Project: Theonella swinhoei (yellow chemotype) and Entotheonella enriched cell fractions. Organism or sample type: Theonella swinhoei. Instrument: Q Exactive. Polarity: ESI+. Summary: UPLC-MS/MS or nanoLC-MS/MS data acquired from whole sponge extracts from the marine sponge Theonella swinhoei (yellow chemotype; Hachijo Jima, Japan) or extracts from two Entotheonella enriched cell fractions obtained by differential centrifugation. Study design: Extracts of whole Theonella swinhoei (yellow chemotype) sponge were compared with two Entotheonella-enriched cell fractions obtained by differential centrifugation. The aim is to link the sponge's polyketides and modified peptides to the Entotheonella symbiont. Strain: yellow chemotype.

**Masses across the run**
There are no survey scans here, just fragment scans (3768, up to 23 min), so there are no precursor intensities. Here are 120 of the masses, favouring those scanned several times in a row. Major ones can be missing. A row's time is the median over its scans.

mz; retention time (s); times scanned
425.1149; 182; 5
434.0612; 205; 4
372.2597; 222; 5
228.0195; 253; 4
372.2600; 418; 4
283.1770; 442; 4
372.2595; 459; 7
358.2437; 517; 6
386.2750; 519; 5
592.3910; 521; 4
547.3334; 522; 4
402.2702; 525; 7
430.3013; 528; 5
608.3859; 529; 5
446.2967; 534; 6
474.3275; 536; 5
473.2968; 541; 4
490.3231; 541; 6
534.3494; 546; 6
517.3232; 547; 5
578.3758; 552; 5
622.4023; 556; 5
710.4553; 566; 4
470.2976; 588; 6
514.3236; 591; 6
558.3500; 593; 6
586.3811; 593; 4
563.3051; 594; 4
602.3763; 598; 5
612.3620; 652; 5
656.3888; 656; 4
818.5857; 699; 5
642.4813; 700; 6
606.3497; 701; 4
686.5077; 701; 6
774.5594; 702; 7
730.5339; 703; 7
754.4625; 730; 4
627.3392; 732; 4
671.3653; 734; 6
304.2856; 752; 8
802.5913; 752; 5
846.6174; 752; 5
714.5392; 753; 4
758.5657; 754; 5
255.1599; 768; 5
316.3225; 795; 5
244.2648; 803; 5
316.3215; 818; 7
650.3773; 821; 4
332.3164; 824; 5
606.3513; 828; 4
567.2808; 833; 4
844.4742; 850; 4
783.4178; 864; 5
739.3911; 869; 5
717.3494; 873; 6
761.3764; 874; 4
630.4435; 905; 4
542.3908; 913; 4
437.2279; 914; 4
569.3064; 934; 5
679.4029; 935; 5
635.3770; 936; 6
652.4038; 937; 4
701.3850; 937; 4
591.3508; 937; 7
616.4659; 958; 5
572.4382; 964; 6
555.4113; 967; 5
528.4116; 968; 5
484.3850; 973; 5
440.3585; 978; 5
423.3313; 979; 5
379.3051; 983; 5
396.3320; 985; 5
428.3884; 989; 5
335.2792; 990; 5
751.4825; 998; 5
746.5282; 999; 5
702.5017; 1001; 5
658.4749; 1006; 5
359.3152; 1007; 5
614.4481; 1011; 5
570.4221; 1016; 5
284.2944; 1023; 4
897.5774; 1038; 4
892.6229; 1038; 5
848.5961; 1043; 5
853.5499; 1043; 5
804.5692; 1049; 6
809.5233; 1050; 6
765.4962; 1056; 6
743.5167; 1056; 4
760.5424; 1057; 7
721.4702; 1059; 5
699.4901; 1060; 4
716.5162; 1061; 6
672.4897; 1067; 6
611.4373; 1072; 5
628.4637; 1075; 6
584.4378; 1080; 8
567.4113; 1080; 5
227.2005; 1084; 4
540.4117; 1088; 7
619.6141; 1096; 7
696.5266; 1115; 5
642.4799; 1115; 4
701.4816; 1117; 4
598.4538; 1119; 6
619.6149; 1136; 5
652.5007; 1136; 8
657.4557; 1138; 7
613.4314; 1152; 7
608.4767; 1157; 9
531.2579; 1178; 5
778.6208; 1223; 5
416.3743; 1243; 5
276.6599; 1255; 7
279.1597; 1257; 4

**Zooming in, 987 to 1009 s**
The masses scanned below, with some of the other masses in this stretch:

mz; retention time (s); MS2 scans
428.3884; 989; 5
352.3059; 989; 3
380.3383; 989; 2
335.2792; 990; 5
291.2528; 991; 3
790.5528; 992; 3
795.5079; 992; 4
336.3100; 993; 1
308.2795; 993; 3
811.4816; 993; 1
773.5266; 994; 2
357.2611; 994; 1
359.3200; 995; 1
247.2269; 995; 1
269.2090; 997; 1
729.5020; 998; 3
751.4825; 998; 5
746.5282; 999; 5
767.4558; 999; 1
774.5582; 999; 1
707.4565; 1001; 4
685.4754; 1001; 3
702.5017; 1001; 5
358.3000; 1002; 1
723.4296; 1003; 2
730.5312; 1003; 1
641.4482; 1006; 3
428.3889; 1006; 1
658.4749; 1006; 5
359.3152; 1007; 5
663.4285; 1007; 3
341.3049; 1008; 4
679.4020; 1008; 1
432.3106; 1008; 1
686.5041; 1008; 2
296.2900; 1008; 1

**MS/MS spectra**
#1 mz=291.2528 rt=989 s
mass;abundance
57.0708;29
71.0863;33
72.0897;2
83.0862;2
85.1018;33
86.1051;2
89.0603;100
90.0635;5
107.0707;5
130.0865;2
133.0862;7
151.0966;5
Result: Tentatively 2-[2-(2-decoxyethoxy)ethoxy]ethanol, CCCCCCCCCCOCCOCCOCCO or a related isomer (C16H34O4, [M+H]+). Class: Organooxygen compounds.
Peak assignments:
  57.0708 C4H9+
  71.0863 C5H11+
  85.1018 C6H13+
  107.0707 C4H11O3+
  151.0966 C6H15O4+

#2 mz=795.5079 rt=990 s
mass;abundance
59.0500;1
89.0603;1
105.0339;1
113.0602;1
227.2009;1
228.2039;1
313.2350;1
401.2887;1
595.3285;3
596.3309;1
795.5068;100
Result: Composition C38H76NaO15+; not identified further. Class: Fatty Acyls. This ion alone may not settle the call.
Peak assignments:
  59.0500 C3H7O+
  89.0603 C4H9O2+
  105.0339 C7H5O+
  113.0602 C6H9O2+
  227.2009 C14H27O2+
  313.2350 C16H34NaO4+
  401.2887 C20H42NaO6+
  795.5068 C38H76NaO15+ (precursor)

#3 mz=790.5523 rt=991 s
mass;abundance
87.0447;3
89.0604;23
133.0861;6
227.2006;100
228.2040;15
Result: Likely CCCCCCCCCCCC(=O)OCCOCCOCCOCCOCCOCCOCCOCCOCCOCCOCCOCCOCCO or a close isomer (C38H76O15, [M+NH4]+). Class: Fatty Acyls.
Peak assignments:
  89.0604 C4H9O2+
  227.2006 C14H27O2+

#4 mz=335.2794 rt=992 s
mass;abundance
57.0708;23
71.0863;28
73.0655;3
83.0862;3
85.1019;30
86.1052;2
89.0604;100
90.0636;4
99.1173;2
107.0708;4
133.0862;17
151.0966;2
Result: Tentatively 2-[2-[2-(2-decoxyethoxy)ethoxy]ethoxy]ethanol, CCCCCCCCCCOCCOCCOCCOCCO or a related isomer (C18H38O5, [M+H]+). Class: Organooxygen compounds.
Peak assignments:
  57.0708 C4H9+
  71.0863 C5H11+
  85.1019 C6H13+
  107.0708 C4H11O3+

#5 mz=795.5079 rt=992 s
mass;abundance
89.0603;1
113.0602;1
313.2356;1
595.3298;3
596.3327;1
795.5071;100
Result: Comes out with scan 3, and the two masses fit one molecule, C38H76O15, as [M+NH4]+ there and [M+Na]+ here. Tentatively CCCCCCCCCCCC(=O)OCCOCCOCCOCCOCCOCCOCCOCCOCCOCCOCCOCCOCCO or a related isomer (C38H76O15, [M+Na]+). Class: Fatty Acyls. This ion alone may not settle the call.
Peak assignments:
  89.0603 C4H9O2+
  113.0602 C6H9O2+
  313.2356 C16H34NaO4+
  595.3298 C26H52NaO13+
  795.5071 C38H76NaO15+ (precursor)

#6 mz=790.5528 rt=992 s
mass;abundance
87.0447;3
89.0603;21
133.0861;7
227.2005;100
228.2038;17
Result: Likely CCCCCCCCCCCC(=O)OCCOCCOCCOCCOCCOCCOCCOCCOCCOCCOCCOCCOCCO or a close isomer (C38H76O15, [M+NH4]+). Class: Fatty Acyls.
Peak assignments:
  89.0603 C4H9O2+
  227.2005 C14H27O2+

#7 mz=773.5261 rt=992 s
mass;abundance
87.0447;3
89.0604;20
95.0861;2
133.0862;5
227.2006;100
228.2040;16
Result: Comes out with scan 3, and together they fit one molecule, C38H76O15, as [M+NH4]+ there and [M+H]+ here. Likely CCCCCCCCCCCC(=O)OCCOCCOCCOCCOCCOCCOCCOCCOCCOCCOCCOCCOCCO or a close isomer (C38H76O15, [M+H]+). Class: Fatty Acyls.
Peak assignments:
  89.0604 C4H9O2+
  227.2006 C14H27O2+

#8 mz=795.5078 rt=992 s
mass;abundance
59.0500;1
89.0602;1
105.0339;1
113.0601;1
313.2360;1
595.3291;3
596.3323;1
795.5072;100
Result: Elutes with scan 3, and together they fit one molecule, C38H76O15, as [M+NH4]+ there and [M+Na]+ here. Tentatively CCCCCCCCCCCC(=O)OCCOCCOCCOCCOCCOCCOCCOCCOCCOCCOCCOCCOCCO or a related isomer (C38H76O15, [M+Na]+). Class: Fatty Acyls. This ion alone may not settle the call.
Peak assignments:
  59.0500 C3H7O+
  89.0602 C4H9O2+
  105.0339 C7H5O+
  113.0601 C6H9O2+
  313.2360 C16H34NaO4+
  595.3291 C26H52NaO13+
  795.5072 C38H76NaO15+ (precursor)

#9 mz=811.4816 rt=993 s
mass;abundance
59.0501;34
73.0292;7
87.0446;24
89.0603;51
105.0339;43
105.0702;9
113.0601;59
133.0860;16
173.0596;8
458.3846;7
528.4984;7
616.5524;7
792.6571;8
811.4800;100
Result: Appears at about the same time as scan 3, and together they fit one molecule, C38H76O15, as [M+NH4]+ there and [M+K]+ here. Tentatively CCCCCCCCCCCC(=O)OCCOCCOCCOCCOCCOCCOCCOCCOCCOCCOCCOCCOCCO or a related isomer (C38H76O15, [M+K]+). This ion alone may not settle the call.
Peak assignments:
  59.0501 C3H7O+
  73.0292 C3H5O2+
  87.0446 C4H7O2+
  89.0603 C4H9O2+
  105.0339 C7H5O+
  105.0702 C8H9+
  113.0601 C6H9O2+
  173.0596 C11H9O2+
  811.4800 C38H76KO15+ (precursor)

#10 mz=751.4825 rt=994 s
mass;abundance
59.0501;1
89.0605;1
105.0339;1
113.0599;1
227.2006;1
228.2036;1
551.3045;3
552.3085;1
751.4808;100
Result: Ion formula probably C36H72NaO14+.
Ranked candidates for C36H72O14 [M+Na]+:
  40% CCCCCCCCCCCC(=O)OCCOCCOCCOCCOCCOCCOCCOCCOCCOCCOCCOCCO
  60% something else
Peak assignments:
  59.0501 C3H7O+
  89.0605 C4H9O2+
  105.0339 C7H5O+
  113.0599 C6H9O2+
  227.2006 C14H27O2+
  551.3045 C24H48NaO12+
  751.4808 C36H72NaO14+ (precursor)

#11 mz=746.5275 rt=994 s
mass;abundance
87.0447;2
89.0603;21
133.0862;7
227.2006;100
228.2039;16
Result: Likely CCCCCCCCCCCC(=O)OCCOCCOCCOCCOCCOCCOCCOCCOCCOCCOCCOCCO or a close isomer (C36H72O14, [M+NH4]+). Class: Fatty Acyls.
Peak assignments:
  89.0603 C4H9O2+
  227.2006 C14H27O2+

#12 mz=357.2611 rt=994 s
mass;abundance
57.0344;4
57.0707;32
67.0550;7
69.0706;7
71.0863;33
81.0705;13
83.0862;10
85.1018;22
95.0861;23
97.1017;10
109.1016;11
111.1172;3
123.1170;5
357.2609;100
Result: Comes out with scan 4, and the two masses fit one molecule, C18H38O5, as [M+H]+ there and [M+Na]+ here. Tentatively 2-[2-[2-(2-decoxyethoxy)ethoxy]ethoxy]ethanol, CCCCCCCCCCOCCOCCOCCOCCO or a related isomer (C18H38O5, [M+Na]+). Class: Organooxygen compounds. This ion alone may not settle the call.
Peak assignments:
  57.0344 C3H5O+
  57.0707 C4H9+
  67.0550 C5H7+
  69.0706 C5H9+
  71.0863 C5H11+
  81.0705 C6H9+
  83.0862 C6H11+
  85.1018 C6H13+
  95.0861 C7H11+
  97.1017 C7H13+
  109.1016 C8H13+
  111.1172 C8H15+
  123.1170 C9H15+
  357.2609 C18H38NaO5+ (precursor)

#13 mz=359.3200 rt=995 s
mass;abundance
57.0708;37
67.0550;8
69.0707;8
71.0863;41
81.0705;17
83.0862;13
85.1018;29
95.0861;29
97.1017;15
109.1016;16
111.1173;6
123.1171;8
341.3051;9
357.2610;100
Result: By mass alone: 123.1171 C9H15+, 111.1173 C8H15+, 109.1016 C8H13+, 97.1017 C7H13+, 95.0861 C7H11+, 85.1018 C6H13+, 83.0862 C6H11+, 81.0705 C6H9+, 71.0863 C5H11+, 69.0707 C5H9+, 67.0550 C5H7+, 57.0708 C4H9+.

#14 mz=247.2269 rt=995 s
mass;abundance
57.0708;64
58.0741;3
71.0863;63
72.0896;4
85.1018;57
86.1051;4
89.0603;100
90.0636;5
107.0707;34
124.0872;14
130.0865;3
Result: Tentatively 2-(2-decoxyethoxy)ethanol, CCCCCCCCCCOCCOCCO or a related isomer (C14H30O3, [M+H]+). Class: Organooxygen compounds.
Peak assignments:
  57.0708 C4H9+
  71.0863 C5H11+
  85.1018 C6H13+
  107.0707 C4H11O3+

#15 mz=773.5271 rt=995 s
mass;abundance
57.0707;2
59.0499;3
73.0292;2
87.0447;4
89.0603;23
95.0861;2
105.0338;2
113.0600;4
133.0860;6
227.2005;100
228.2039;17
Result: Appears at about the same time as scan 3, and the two masses fit one molecule, C38H76O15, as [M+NH4]+ there and [M+H]+ here. Likely CCCCCCCCCCCC(=O)OCCOCCOCCOCCOCCOCCOCCOCCOCCOCCOCCOCCOCCO or a close isomer (C38H76O15, [M+H]+). Class: Fatty Acyls.
Peak assignments:
  87.0447 C4H7O2+
  89.0603 C4H9O2+
  113.0600 C6H9O2+
  227.2005 C14H27O2+

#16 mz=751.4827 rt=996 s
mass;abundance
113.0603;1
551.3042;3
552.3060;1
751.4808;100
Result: Comes out with scan 11, and the two masses fit one molecule, C36H72O14, as [M+NH4]+ there and [M+Na]+ here. Tentatively CCCCCCCCCCCC(=O)OCCOCCOCCOCCOCCOCCOCCOCCOCCOCCOCCOCCO or a related isomer (C36H72O14, [M+Na]+). Class: Fatty Acyls. This ion alone may not settle the call.
Peak assignments:
  113.0603 C6H9O2+
  551.3042 C24H48NaO12+
  751.4808 C36H72NaO14+ (precursor)

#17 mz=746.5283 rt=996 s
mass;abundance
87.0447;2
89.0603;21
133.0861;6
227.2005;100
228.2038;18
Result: Likely CCCCCCCCCCCC(=O)OCCOCCOCCOCCOCCOCCOCCOCCOCCOCCOCCOCCO or a close isomer (C36H72O14, [M+NH4]+). Class: Fatty Acyls.
Peak assignments:
  89.0603 C4H9O2+
  227.2005 C14H27O2+

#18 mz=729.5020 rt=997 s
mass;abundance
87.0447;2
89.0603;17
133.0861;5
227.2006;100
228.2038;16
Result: Elutes with scan 11, and the two masses fit one molecule, C36H72O14, as [M+NH4]+ there and [M+H]+ here. Likely CCCCCCCCCCCC(=O)OCCOCCOCCOCCOCCOCCOCCOCCOCCOCCOCCOCCO or a close isomer (C36H72O14, [M+H]+). Class: Fatty Acyls.
Peak assignments:
  89.0603 C4H9O2+
  227.2006 C14H27O2+

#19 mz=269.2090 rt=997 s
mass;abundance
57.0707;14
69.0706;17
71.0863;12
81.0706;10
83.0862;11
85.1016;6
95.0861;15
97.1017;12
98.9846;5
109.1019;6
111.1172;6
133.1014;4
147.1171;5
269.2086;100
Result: Appears at about the same time as scan 14, and the two masses fit one molecule, C14H30O3, as [M+H]+ there and [M+Na]+ here. The ion is then C14H30NaO3+.
Peak assignments:
  57.0707 C4H9+
  69.0706 C5H9+
  71.0863 C5H11+
  81.0706 C6H9+
  83.0862 C6H11+
  85.1016 C6H13+
  95.0861 C7H11+
  97.1017 C7H13+
  109.1019 C8H13+
  111.1172 C8H15+
  269.2086 C14H30NaO3+ (precursor)

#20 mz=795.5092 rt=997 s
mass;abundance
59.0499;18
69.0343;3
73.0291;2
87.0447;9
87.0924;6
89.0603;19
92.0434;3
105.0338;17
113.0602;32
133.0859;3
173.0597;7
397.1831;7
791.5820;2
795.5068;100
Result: Elutes with scan 3, and together they fit one molecule, C38H76O15, as [M+NH4]+ there and [M+Na]+ here. Tentatively CCCCCCCCCCCC(=O)OCCOCCOCCOCCOCCOCCOCCOCCOCCOCCOCCOCCOCCO or a related isomer (C38H76O15, [M+Na]+). This ion alone may not settle the call.
Peak assignments:
  59.0499 C3H7O+
  69.0343 C4H5O+
  73.0291 C3H5O2+
  87.0447 C4H7O2+
  89.0603 C4H9O2+
  105.0338 C7H5O+
  113.0602 C6H9O2+
  173.0597 C11H9O2+
  795.5068 C38H76NaO15+ (precursor)

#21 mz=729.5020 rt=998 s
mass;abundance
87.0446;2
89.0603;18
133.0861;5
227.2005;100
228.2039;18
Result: Comes out with scan 11, and together they fit one molecule, C36H72O14, as [M+NH4]+ there and [M+H]+ here. Likely CCCCCCCCCCCC(=O)OCCOCCOCCOCCOCCOCCOCCOCCOCCOCCOCCOCCO or a close isomer (C36H72O14, [M+H]+). Class: Fatty Acyls.
Peak assignments:
  89.0603 C4H9O2+
  227.2005 C14H27O2+

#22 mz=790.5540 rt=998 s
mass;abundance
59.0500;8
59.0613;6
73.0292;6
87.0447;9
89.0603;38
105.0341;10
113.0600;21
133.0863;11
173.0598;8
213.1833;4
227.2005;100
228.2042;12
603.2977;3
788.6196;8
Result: Tentatively CCCCCCCCCCCC(=O)OCCOCCOCCOCCOCCOCCOCCOCCOCCOCCOCCOCCOCCO or a related isomer (C38H76O15, [M+NH4]+). This scan alone may not settle the call.
Peak assignments:
  59.0500 C3H7O+
  73.0292 C3H5O2+
  87.0447 C4H7O2+
  89.0603 C4H9O2+
  105.0341 C7H5O+
  113.0600 C6H9O2+
  173.0598 C11H9O2+
  227.2005 C14H27O2+

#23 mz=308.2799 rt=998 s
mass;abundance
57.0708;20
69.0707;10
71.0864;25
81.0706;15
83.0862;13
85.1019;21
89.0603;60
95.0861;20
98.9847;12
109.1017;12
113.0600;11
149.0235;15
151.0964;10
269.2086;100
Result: Comes out with scan 1, and the two masses fit one molecule, C16H34O4, as [M+H]+ there and [M+NH4]+ here. The ion is then C16H38NO4+.
Peak assignments:
  57.0708 C4H9+
  69.0707 C5H9+
  71.0864 C5H11+
  81.0706 C6H9+
  83.0862 C6H11+
  85.1019 C6H13+
  95.0861 C7H11+
  109.1017 C8H13+
  113.0600 C6H9O2+
  151.0964 C6H15O4+

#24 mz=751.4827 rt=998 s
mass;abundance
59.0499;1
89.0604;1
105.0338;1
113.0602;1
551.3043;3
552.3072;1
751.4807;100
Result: Comes out with scan 11, and together they fit one molecule, C36H72O14, as [M+NH4]+ there and [M+Na]+ here. That would make the ion C36H72NaO14+.
Ranked candidates for C36H72O14 [M+Na]+:
  40% CCCCCCCCCCCC(=O)OCCOCCOCCOCCOCCOCCOCCOCCOCCOCCOCCOCCO
  60% something else
Peak assignments:
  59.0499 C3H7O+
  89.0604 C4H9O2+
  105.0338 C7H5O+
  113.0602 C6H9O2+
  551.3043 C24H48NaO12+
  751.4807 C36H72NaO14+ (precursor)

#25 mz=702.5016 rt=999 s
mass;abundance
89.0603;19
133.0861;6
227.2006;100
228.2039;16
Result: Likely CCCCCCCCCCCC(=O)OCCOCCOCCOCCOCCOCCOCCOCCOCCOCCOCCO or a close isomer (C34H68O13, [M+NH4]+). Class: Fatty Acyls.
Peak assignments:
  89.0603 C4H9O2+
  227.2006 C14H27O2+

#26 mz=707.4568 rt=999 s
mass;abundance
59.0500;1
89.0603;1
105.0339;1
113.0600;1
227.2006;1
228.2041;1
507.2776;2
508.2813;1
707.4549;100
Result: Elutes with scan 25, and together they fit one molecule, C34H68O13, as [M+NH4]+ there and [M+Na]+ here. Tentatively CCCCCCCCCCCC(=O)OCCOCCOCCOCCOCCOCCOCCOCCOCCOCCOCCO or a related isomer (C34H68O13, [M+Na]+). This ion alone may not settle the call.
Peak assignments:
  59.0500 C3H7O+
  89.0603 C4H9O2+
  105.0339 C7H5O+
  113.0600 C6H9O2+
  227.2006 C14H27O2+
  507.2776 C22H44NaO11+
  707.4549 C34H68NaO13+ (precursor)

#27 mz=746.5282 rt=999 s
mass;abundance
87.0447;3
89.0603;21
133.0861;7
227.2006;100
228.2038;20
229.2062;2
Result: Likely CCCCCCCCCCCC(=O)OCCOCCOCCOCCOCCOCCOCCOCCOCCOCCOCCOCCO or a close isomer (C36H72O14, [M+NH4]+). Class: Fatty Acyls.
Peak assignments:
  89.0603 C4H9O2+
  227.2006 C14H27O2+

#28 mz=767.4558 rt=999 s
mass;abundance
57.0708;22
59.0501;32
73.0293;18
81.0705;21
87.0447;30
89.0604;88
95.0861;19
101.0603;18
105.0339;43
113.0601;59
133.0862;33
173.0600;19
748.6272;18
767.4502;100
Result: Appears at about the same time as scan 11, and the two masses fit one molecule, C36H72O14, as [M+NH4]+ there and [M+K]+ here. From this scan alone: By mass alone: 113.0601 C6H9O2+, 101.0603 C5H9O2+, 95.0861 C7H11+, 89.0604 C4H9O2+, 87.0447 C4H7O2+, 81.0705 C6H9+, 73.0293 C3H5O2+, 59.0501 C3H7O+, 57.0708 C4H9+.

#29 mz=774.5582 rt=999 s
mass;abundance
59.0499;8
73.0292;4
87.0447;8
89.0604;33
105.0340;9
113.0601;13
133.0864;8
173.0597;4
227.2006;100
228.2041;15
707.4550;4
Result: By mass alone: 113.0601 C6H9O2+, 89.0604 C4H9O2+, 87.0447 C4H7O2+, 59.0499 C3H7O+.

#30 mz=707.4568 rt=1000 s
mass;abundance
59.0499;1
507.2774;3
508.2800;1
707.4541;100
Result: Appears at about the same time as scan 25, and the two masses fit one molecule, C34H68O13, as [M+NH4]+ there and [M+Na]+ here. Likely CCCCCCCCCCCC(=O)OCCOCCOCCOCCOCCOCCOCCOCCOCCOCCOCCO or a close isomer (C34H68O13, [M+Na]+). Class: Fatty Acyls. This ion alone may not settle the call.
Peak assignments:
  59.0499 C3H7O+
  507.2774 C22H44NaO11+
  707.4541 C34H68NaO13+ (precursor)

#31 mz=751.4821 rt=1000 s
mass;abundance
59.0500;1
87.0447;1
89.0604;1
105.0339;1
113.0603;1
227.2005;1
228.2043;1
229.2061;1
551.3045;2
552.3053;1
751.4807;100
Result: Appears at about the same time as scan 11, and the two masses fit one molecule, C36H72O14, as [M+NH4]+ there and [M+Na]+ here. That would make the ion C36H72NaO14+.
Ranked candidates for C36H72O14 [M+Na]+:
  40% CCCCCCCCCCCC(=O)OCCOCCOCCOCCOCCOCCOCCOCCOCCOCCOCCOCCO
  60% something else
Peak assignments:
  59.0500 C3H7O+
  87.0447 C4H7O2+
  89.0604 C4H9O2+
  105.0339 C7H5O+
  113.0603 C6H9O2+
  227.2005 C14H27O2+
  551.3045 C24H48NaO12+
  751.4807 C36H72NaO14+ (precursor)

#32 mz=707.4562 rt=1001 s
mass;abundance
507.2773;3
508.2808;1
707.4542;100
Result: Appears at about the same time as scan 25, and the two masses fit one molecule, C34H68O13, as [M+NH4]+ there and [M+Na]+ here. Tentatively CCCCCCCCCCCC(=O)OCCOCCOCCOCCOCCOCCOCCOCCOCCOCCOCCO or a related isomer (C34H68O13, [M+Na]+). This ion alone may not settle the call.
Peak assignments:
  507.2773 C22H44NaO11+
  707.4542 C34H68NaO13+ (precursor)

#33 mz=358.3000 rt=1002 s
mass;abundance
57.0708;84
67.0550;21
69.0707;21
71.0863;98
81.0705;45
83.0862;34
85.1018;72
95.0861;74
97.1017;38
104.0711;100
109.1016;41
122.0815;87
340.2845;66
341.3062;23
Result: By mass alone: 122.0815 C4H12NO3+, 109.1016 C8H13+, 104.0711 C4H10NO2+, 97.1017 C7H13+, 95.0861 C7H11+, 85.1018 C6H13+, 83.0862 C6H11+, 81.0705 C6H9+, 71.0863 C5H11+, 69.0707 C5H9+, 67.0550 C5H7+, 57.0708 C4H9+.

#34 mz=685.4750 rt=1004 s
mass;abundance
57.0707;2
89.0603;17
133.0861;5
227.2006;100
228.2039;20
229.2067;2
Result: Appears at about the same time as scan 25, and the two masses fit one molecule, C34H68O13, as [M+NH4]+ there and [M+H]+ here. Likely CCCCCCCCCCCC(=O)OCCOCCOCCOCCOCCOCCOCCOCCOCCOCCOCCO or a close isomer (C34H68O13, [M+H]+). Class: Fatty Acyls.
Peak assignments:
  89.0603 C4H9O2+
  227.2006 C14H27O2+

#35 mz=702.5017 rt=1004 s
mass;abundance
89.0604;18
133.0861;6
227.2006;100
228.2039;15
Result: Likely CCCCCCCCCCCC(=O)OCCOCCOCCOCCOCCOCCOCCOCCOCCOCCOCCO or a close isomer (C34H68O13, [M+NH4]+). Class: Fatty Acyls.
Peak assignments:
  89.0604 C4H9O2+
  227.2006 C14H27O2+

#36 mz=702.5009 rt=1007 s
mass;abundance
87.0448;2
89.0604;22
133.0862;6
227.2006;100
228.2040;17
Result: Likely CCCCCCCCCCCC(=O)OCCOCCOCCOCCOCCOCCOCCOCCOCCOCCOCCO or a close isomer (C34H68O13, [M+NH4]+). Class: Fatty Acyls.
Peak assignments:
  89.0604 C4H9O2+
  227.2006 C14H27O2+

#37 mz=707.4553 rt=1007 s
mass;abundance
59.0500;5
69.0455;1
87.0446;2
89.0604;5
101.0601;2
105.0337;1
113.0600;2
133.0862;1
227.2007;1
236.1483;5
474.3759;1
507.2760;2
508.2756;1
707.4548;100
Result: Elutes with scan 25, and together they fit one molecule, C34H68O13, as [M+NH4]+ there and [M+Na]+ here. Tentatively CCCCCCCCCCCC(=O)OCCOCCOCCOCCOCCOCCOCCOCCOCCOCCOCCO or a related isomer (C34H68O13, [M+Na]+). This ion alone may not settle the call.
Peak assignments:
  59.0500 C3H7O+
  87.0446 C4H7O2+
  89.0604 C4H9O2+
  101.0601 C5H9O2+
  105.0337 C7H5O+
  113.0600 C6H9O2+
  227.2007 C14H27O2+
  707.4548 C34H68NaO13+ (precursor)

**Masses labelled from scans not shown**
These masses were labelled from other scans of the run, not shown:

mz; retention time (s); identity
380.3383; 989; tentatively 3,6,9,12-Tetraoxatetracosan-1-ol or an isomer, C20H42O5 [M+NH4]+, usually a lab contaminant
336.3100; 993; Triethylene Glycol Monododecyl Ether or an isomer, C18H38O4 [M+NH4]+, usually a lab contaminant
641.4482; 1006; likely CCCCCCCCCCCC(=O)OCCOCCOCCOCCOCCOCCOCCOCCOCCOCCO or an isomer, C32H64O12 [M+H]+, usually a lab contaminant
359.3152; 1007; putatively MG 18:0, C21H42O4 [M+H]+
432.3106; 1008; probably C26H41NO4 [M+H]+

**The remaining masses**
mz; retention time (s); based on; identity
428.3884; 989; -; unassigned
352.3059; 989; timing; probably [M+NH4]+ of the molecule that gives 335.2792 (C18H38O5), usually a lab contaminant
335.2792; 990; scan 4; tentatively 2-[2-[2-(2-decoxyethoxy)ethoxy]ethoxy]ethanol or an isomer, C18H38O5 [M+H]+, usually a lab contaminant
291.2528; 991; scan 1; tentatively 2-[2-(2-decoxyethoxy)ethoxy]ethanol or an isomer, C16H34O4 [M+H]+, usually a lab contaminant
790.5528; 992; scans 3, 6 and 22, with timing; probably [M+NH4]+ of the molecule that gives 773.5266 (C38H76O15), usually a lab contaminant
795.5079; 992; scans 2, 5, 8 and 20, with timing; probably [M+Na]+ of the molecule that gives 773.5266 (C38H76O15), usually a lab contaminant
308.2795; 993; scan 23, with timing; probably [M+NH4]+ of the molecule that gives 291.2528 (tentatively 2-[2-(2-decoxyethoxy)ethoxy]ethanol or an isomer), usually a lab contaminant
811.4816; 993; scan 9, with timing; probably [M+K]+ of the molecule that gives 773.5266 (C38H76O15), usually a lab contaminant
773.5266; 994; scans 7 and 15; likely CCCCCCCCCCCC(=O)OCCOCCOCCOCCOCCOCCOCCOCCOCCOCCOCCOCCOCCO or an isomer, C38H76O15 [M+H]+, usually a lab contaminant
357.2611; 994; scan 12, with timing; probably [M+Na]+ of the molecule that gives 335.2792 (C18H38O5), usually a lab contaminant
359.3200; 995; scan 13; unassigned
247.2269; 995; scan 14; tentatively 2-(2-decoxyethoxy)ethanol or an isomer, C14H30O3 [M+H]+, usually a lab contaminant
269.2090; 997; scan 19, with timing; probably [M+Na]+ of the molecule that gives 247.2269 (tentatively 2-(2-decoxyethoxy)ethanol or an isomer), usually a lab contaminant
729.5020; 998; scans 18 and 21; likely CCCCCCCCCCCC(=O)OCCOCCOCCOCCOCCOCCOCCOCCOCCOCCOCCOCCO or an isomer, C36H72O14 [M+H]+, usually a lab contaminant
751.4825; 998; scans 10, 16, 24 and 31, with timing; probably [M+Na]+ of the molecule that gives 729.5020 (C36H72O14), usually a lab contaminant
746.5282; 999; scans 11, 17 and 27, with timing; probably [M+NH4]+ of the molecule that gives 729.5020 (C36H72O14), usually a lab contaminant
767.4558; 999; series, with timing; probably [M+K]+ of the molecule that gives 729.5020 (C36H72O14), usually a lab contaminant
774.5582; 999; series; likely an ethoxylated polymer, one of a series 44.026 Da apart in neutral mass
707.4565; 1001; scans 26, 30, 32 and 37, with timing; probably [M+Na]+ of the molecule that gives 685.4754 (C34H68O13), usually a lab contaminant
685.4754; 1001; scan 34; likely CCCCCCCCCCCC(=O)OCCOCCOCCOCCOCCOCCOCCOCCOCCOCCOCCO or an isomer, C34H68O13 [M+H]+, usually a lab contaminant
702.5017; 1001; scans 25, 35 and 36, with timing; probably [M+NH4]+ of the molecule that gives 685.4754 (C34H68O13), usually a lab contaminant
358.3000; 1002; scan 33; unassigned
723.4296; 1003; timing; probably [M+K]+ of the molecule that gives 685.4754 (C34H68O13), usually a lab contaminant
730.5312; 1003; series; likely an ethoxylated polymer, one of a series 44.026 Da apart in neutral mass
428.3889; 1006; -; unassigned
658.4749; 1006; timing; probably [M+NH4]+ of the molecule that gives 641.4482 (C32H64O12), usually a lab contaminant
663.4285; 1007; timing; probably [M+Na]+ of the molecule that gives 641.4482 (C32H64O12), usually a lab contaminant
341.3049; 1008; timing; probably [M+H-H2O]+ of the molecule that gives 359.3152 (putatively MG 18:0)
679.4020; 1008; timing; probably [M+K]+ of the molecule that gives 641.4482 (C32H64O12), usually a lab contaminant
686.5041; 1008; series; likely an ethoxylated polymer, one of a series 44.026 Da apart in neutral mass
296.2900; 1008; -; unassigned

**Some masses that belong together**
- At 990 s, 3 masses probably come from one molecule, tentatively 2-[2-[2-(2-decoxyethoxy)ethoxy]ethoxy]ethanol or an isomer (C18H38O5), usually a lab contaminant: 335.2792 [M+H]+, 357.2611 [M+Na]+ and 352.3059 [M+NH4]+.
- At 991 s, 2 masses probably come from one molecule, tentatively 2-[2-(2-decoxyethoxy)ethoxy]ethanol or an isomer (C16H34O4), usually a lab contaminant: 291.2528 [M+H]+ and 308.2795 [M+NH4]+.
- At 994 s, 4 masses probably come from one molecule, likely CCCCCCCCCCCC(=O)OCCOCCOCCOCCOCCOCCOCCOCCOCCOCCOCCOCCOCCO or an isomer (C38H76O15), usually a lab contaminant: 773.5266 [M+H]+, 795.5079 [M+Na]+, 790.5528 [M+NH4]+ and 811.4816 [M+K]+.
- At 995 s, 2 masses probably come from one molecule, tentatively 2-(2-decoxyethoxy)ethanol or an isomer (C14H30O3), usually a lab contaminant: 247.2269 [M+H]+ and 269.2090 [M+Na]+.
- At 998 s, 4 masses probably come from one molecule, likely CCCCCCCCCCCC(=O)OCCOCCOCCOCCOCCOCCOCCOCCOCCOCCOCCOCCO or an isomer (C36H72O14), usually a lab contaminant: 729.5020 [M+H]+, 751.4825 [M+Na]+, 746.5282 [M+NH4]+ and 767.4558 [M+K]+.
- At 1001 s, 4 masses probably come from one molecule, likely CCCCCCCCCCCC(=O)OCCOCCOCCOCCOCCOCCOCCOCCOCCOCCOCCO or an isomer (C34H68O13), usually a lab contaminant: 685.4754 [M+H]+, 707.4565 [M+Na]+, 702.5017 [M+NH4]+ and 723.4296 [M+K]+.
- At 1006 s, 4 masses probably come from one molecule, likely CCCCCCCCCCCC(=O)OCCOCCOCCOCCOCCOCCOCCOCCOCCOCCO or an isomer (C32H64O12), usually a lab contaminant: 641.4482 [M+H]+, 663.4285 [M+Na]+, 658.4749 [M+NH4]+ and 679.4020 [M+K]+.
- At 1007 s, 2 masses probably come from one molecule, putatively MG 18:0 (C21H42O4): 359.3152 [M+H]+ and 341.3049 [M+H-H2O]+.